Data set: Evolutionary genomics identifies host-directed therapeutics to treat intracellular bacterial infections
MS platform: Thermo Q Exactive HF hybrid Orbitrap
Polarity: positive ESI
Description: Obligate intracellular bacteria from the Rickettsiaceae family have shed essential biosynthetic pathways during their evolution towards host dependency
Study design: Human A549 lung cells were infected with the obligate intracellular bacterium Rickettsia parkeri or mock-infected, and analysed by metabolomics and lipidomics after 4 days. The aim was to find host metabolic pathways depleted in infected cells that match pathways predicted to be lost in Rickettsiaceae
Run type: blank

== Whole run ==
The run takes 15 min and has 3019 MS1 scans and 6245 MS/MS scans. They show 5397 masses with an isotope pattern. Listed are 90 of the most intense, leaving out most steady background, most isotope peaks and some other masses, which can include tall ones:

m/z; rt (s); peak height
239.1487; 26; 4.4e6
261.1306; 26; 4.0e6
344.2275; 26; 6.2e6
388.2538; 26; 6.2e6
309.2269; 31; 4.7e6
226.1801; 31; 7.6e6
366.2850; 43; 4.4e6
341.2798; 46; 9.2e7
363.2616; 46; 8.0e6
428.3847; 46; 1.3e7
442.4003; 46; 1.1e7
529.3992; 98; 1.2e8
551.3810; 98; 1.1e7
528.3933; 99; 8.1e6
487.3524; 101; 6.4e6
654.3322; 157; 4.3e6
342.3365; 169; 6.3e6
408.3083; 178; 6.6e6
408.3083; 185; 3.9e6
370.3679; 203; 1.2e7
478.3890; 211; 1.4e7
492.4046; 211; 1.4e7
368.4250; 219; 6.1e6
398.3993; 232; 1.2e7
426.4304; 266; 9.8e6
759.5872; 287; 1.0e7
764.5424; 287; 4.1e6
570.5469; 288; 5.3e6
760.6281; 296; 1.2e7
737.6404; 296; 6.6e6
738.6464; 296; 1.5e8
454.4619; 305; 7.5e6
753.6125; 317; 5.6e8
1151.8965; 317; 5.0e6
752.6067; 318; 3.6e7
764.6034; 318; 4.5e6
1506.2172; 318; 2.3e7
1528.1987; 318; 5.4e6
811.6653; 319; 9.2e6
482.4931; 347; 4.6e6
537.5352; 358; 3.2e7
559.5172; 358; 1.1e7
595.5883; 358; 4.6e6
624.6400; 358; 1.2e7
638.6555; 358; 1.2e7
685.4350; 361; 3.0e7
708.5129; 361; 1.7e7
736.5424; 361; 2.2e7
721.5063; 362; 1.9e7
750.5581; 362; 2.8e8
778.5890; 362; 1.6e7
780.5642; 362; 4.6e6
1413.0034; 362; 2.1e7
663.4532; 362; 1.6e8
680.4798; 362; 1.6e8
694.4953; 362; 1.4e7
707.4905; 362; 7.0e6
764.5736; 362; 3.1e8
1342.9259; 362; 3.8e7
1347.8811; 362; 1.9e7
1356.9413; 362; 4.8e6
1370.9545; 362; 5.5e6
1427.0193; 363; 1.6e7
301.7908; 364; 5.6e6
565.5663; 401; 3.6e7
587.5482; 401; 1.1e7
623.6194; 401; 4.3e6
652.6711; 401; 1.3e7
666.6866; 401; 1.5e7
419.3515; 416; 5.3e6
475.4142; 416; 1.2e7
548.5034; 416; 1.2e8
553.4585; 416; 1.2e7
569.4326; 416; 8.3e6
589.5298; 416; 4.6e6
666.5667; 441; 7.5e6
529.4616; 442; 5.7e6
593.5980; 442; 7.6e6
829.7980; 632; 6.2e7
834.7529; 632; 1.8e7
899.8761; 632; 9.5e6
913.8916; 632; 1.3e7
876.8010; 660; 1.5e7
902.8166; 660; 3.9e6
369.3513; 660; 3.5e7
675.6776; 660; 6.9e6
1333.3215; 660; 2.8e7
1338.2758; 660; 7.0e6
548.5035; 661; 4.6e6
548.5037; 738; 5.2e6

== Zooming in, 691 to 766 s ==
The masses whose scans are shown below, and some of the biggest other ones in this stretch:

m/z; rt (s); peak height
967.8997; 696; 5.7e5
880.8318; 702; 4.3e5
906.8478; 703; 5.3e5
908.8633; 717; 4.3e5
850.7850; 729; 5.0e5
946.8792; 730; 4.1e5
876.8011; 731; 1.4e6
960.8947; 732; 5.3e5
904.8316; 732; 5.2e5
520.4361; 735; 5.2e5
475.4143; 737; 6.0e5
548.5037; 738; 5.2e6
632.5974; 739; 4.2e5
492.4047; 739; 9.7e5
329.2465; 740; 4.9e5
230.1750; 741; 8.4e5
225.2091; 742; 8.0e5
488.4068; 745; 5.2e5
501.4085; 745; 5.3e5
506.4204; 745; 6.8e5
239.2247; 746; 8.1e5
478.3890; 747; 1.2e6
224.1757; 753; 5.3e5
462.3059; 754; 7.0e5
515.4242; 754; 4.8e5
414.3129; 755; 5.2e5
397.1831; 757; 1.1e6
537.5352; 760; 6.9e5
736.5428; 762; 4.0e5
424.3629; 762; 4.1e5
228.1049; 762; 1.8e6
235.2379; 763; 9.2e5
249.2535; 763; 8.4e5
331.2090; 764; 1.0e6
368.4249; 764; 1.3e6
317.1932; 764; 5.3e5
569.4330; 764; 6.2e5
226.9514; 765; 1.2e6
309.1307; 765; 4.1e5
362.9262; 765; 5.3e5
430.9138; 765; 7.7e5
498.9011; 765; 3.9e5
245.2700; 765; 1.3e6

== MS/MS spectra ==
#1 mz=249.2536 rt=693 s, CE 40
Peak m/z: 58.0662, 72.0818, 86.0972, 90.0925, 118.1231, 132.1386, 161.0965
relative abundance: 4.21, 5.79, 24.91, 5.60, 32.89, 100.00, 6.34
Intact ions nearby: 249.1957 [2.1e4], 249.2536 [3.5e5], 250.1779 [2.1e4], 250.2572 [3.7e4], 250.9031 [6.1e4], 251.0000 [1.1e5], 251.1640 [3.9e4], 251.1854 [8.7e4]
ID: Low-mass fragments fit 132.1386 C7H18NO+, 118.1231 C6H16NO+, 90.0925 C4H12NO+. Formula: undetermined. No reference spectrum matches.

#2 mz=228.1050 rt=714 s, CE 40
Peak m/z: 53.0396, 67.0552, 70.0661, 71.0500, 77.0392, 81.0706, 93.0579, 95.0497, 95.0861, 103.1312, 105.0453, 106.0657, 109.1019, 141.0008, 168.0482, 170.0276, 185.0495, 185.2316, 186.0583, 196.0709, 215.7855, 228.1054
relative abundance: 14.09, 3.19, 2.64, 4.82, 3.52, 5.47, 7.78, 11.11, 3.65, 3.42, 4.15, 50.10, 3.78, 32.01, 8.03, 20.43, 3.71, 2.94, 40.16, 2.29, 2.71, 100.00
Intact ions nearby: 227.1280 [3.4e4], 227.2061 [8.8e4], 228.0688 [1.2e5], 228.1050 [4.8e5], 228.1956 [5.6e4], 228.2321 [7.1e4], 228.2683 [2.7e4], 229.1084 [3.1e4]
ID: Likely metal adduct ion. Confidence 0.63.

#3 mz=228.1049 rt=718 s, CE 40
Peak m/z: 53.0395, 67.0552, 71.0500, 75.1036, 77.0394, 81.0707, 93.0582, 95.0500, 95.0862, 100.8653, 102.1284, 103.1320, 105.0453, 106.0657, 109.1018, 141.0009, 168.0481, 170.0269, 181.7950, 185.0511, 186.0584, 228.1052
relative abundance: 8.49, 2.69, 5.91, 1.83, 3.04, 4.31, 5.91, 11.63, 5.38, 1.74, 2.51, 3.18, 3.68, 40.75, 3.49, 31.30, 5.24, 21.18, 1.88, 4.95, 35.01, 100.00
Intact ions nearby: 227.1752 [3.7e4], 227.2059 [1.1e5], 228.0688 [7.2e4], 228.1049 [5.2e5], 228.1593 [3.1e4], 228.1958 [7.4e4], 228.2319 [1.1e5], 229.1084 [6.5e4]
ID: Likely metal adduct ion. Confidence 0.63.

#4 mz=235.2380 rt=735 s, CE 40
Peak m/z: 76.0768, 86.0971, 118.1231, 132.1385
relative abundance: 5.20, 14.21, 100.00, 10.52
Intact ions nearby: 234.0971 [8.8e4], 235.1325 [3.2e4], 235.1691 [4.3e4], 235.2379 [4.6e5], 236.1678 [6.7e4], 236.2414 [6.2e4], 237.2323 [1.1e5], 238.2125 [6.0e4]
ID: Tentative composition C12H31N2O2+. This scan alone may not settle the call. Confidence 0.80.
Annotated peaks: 132.1385: C7H18NO+; 118.1231: C6H16NO+; 86.0971: C5H12N+; 76.0768: C3H10NO+

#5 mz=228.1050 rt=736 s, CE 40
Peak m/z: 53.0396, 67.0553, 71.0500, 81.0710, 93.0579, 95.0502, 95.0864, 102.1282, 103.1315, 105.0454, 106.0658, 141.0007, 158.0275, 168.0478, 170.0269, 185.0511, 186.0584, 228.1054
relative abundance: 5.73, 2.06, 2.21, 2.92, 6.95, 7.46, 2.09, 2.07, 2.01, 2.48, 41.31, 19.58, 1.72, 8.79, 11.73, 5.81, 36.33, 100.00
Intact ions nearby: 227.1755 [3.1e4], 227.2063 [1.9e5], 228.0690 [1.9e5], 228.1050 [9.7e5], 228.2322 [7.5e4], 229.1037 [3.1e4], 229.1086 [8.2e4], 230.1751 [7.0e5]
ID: Likely metal adduct ion. Confidence 0.63.

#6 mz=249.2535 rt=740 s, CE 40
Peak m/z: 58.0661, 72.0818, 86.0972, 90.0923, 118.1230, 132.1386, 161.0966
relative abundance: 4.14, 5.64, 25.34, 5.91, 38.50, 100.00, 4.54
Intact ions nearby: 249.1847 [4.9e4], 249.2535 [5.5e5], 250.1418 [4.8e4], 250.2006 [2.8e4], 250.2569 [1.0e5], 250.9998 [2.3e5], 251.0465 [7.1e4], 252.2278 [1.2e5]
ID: Low-mass fragments fit 132.1386 C7H18NO+, 118.1230 C6H16NO+, 90.0923 C4H12NO+. Formula: undetermined. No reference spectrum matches.

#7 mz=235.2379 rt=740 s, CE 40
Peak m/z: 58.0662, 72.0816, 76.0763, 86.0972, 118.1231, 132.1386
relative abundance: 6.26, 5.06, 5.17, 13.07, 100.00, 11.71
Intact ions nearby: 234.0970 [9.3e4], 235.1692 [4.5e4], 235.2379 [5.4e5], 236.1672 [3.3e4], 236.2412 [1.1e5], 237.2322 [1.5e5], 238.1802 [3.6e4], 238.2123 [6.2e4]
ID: Tentative composition C12H31N2O2+. This scan alone may not settle the call. Confidence 0.80.
Annotated peaks: 132.1386: C7H18NO+; 118.1231: C6H16NO+; 86.0972: C5H12N+; 76.0763: C3H10NO+; 72.0816: C4H10N+; 58.0662: C3H8N+

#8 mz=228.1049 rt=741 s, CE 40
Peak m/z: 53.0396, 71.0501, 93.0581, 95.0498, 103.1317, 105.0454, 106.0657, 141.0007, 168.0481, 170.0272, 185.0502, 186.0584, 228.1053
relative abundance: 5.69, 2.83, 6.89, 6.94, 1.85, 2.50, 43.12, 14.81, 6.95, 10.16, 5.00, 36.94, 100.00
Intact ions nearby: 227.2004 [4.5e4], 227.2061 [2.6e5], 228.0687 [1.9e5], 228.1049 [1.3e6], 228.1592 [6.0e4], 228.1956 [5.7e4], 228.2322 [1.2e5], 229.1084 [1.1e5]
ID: Likely metal adduct ion. Confidence 0.63.

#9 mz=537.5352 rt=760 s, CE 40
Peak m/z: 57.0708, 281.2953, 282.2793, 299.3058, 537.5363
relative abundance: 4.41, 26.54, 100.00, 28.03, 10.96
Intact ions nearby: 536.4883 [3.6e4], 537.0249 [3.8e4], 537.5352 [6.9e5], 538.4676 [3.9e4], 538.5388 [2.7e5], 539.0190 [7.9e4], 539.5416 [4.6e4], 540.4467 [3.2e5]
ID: Tentative composition C34H69N2O2+. Another ion of the same compound would help confirm this.

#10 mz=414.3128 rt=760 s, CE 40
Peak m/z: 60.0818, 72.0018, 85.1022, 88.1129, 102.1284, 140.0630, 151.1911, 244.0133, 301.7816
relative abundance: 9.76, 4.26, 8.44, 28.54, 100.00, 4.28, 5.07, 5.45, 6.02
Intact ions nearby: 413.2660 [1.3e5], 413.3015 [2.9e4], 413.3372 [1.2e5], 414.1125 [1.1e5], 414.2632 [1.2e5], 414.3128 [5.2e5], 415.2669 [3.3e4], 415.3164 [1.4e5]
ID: Low-mass fragments fit 102.1284 C6H16N+, 88.1129 C5H14N+, 85.1022 C6H13+. Tentative formulas, best first: C23H45NO3P+, score 0.29. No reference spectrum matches.

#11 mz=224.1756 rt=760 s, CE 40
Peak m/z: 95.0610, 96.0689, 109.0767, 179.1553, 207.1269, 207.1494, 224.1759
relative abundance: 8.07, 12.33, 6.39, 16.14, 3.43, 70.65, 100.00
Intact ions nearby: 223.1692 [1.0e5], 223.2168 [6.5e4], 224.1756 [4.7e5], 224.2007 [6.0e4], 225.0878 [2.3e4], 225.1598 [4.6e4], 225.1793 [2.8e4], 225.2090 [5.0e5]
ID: Tentative composition C12H22N3O+. The call may need more than this one scan.

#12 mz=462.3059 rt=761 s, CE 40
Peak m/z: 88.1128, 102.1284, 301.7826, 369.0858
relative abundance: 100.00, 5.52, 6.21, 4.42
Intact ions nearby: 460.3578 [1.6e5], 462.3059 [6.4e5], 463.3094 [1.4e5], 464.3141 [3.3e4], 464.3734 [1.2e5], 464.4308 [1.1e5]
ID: Low-mass fragments fit 102.1284 C6H16N+, 88.1128 C5H14N+. Tentative formulas, best first: C23H44NO8+, score 0.70. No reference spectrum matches.

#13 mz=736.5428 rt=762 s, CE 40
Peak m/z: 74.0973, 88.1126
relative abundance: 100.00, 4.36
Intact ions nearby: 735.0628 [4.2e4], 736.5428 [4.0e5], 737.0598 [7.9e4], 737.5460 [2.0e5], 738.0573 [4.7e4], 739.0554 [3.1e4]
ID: Low-mass fragments fit 74.0973 C4H12N+. Tentative formulas, best first: C46H75NO4P+, score 0.17. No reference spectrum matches.

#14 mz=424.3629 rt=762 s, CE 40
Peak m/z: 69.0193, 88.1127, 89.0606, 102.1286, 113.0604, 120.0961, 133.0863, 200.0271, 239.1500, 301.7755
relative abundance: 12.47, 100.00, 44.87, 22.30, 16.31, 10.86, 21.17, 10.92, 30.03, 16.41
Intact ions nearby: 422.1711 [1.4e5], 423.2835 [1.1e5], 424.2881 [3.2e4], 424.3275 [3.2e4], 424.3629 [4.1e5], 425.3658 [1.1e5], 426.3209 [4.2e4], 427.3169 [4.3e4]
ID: Tentative composition C22H50NO6+. Confidence 0.89.
Annotated peaks: 239.1500: C10H23O6+; 113.0604: C6H9O2+

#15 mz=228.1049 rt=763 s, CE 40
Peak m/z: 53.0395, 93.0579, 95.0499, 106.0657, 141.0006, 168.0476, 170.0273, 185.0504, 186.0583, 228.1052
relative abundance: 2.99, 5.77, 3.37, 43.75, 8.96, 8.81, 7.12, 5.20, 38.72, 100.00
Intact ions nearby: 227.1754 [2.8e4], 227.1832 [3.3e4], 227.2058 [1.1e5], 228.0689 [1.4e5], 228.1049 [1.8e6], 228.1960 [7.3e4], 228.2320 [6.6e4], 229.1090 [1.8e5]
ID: Likely metal adduct ion. Confidence 0.63.

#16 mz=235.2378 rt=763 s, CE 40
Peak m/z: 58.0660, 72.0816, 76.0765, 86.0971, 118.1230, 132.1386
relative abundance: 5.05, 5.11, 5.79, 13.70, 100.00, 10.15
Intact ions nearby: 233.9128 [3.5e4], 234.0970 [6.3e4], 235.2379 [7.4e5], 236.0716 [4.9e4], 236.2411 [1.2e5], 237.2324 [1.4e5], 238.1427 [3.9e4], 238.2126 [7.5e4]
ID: Tentative composition C12H31N2O2+. Confidence 0.58.
Annotated peaks: 132.1386: C7H18NO+; 118.1230: C6H16NO+; 86.0971: C5H12N+; 76.0765: C3H10NO+; 72.0816: C4H10N+; 58.0660: C3H8N+

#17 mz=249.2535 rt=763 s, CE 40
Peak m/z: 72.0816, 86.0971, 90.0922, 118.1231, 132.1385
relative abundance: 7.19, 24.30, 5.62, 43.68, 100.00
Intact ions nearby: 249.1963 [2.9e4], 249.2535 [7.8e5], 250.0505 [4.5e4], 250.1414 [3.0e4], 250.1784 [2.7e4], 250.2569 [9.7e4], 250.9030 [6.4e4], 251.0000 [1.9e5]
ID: Low-mass fragments fit 132.1385 C7H18NO+, 118.1231 C6H16NO+, 90.0922 C4H12NO+. Formula: undetermined. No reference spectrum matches.

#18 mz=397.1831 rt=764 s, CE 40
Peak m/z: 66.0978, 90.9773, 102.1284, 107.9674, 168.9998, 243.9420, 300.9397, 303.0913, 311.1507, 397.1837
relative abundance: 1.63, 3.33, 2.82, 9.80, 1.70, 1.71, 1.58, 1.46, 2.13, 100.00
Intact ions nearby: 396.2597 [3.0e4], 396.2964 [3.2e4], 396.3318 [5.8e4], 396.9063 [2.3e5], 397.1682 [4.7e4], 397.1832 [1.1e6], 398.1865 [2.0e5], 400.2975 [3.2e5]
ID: Ion formula C18H30NaO8+; adduct and structure open. Another ion of the same compound would help confirm this.

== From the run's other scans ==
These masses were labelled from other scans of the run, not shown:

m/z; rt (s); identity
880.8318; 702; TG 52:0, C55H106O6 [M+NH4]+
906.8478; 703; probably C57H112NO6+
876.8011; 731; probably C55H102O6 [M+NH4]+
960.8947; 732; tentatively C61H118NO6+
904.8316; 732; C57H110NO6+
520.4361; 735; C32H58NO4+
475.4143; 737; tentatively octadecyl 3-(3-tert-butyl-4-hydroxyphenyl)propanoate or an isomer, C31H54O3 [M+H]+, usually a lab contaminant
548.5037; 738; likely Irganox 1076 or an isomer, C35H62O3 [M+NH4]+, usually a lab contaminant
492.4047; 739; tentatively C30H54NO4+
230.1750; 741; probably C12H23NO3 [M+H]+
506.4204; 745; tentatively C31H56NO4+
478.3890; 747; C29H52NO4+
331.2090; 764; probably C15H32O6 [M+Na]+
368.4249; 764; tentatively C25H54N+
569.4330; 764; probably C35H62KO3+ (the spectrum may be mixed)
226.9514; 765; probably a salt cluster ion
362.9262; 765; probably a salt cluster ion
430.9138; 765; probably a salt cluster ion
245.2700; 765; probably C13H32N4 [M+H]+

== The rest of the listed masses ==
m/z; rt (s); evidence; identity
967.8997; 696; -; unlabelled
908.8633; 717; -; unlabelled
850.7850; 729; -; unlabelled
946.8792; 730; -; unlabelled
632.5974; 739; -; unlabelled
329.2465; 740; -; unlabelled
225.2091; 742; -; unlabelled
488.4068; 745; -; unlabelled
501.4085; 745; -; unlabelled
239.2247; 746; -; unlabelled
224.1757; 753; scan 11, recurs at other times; tentatively C12H22N3O+ (perhaps background, or a peak's tail)
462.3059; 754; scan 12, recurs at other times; unlabelled (perhaps background, or a peak's tail)
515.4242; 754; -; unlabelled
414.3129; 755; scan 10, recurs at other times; unlabelled (perhaps background, or a peak's tail)
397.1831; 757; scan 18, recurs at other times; probably C18H30NaO8+ (perhaps background, or a peak's tail)
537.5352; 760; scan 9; tentatively C34H69N2O2+
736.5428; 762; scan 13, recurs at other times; unlabelled (perhaps background, or a peak's tail)
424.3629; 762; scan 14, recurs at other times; tentatively C22H50NO6+ (perhaps background, or a peak's tail)
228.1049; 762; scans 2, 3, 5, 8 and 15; probably a metal adduct ion
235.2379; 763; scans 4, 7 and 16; tentatively C12H31N2O2+
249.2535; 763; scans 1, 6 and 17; unlabelled
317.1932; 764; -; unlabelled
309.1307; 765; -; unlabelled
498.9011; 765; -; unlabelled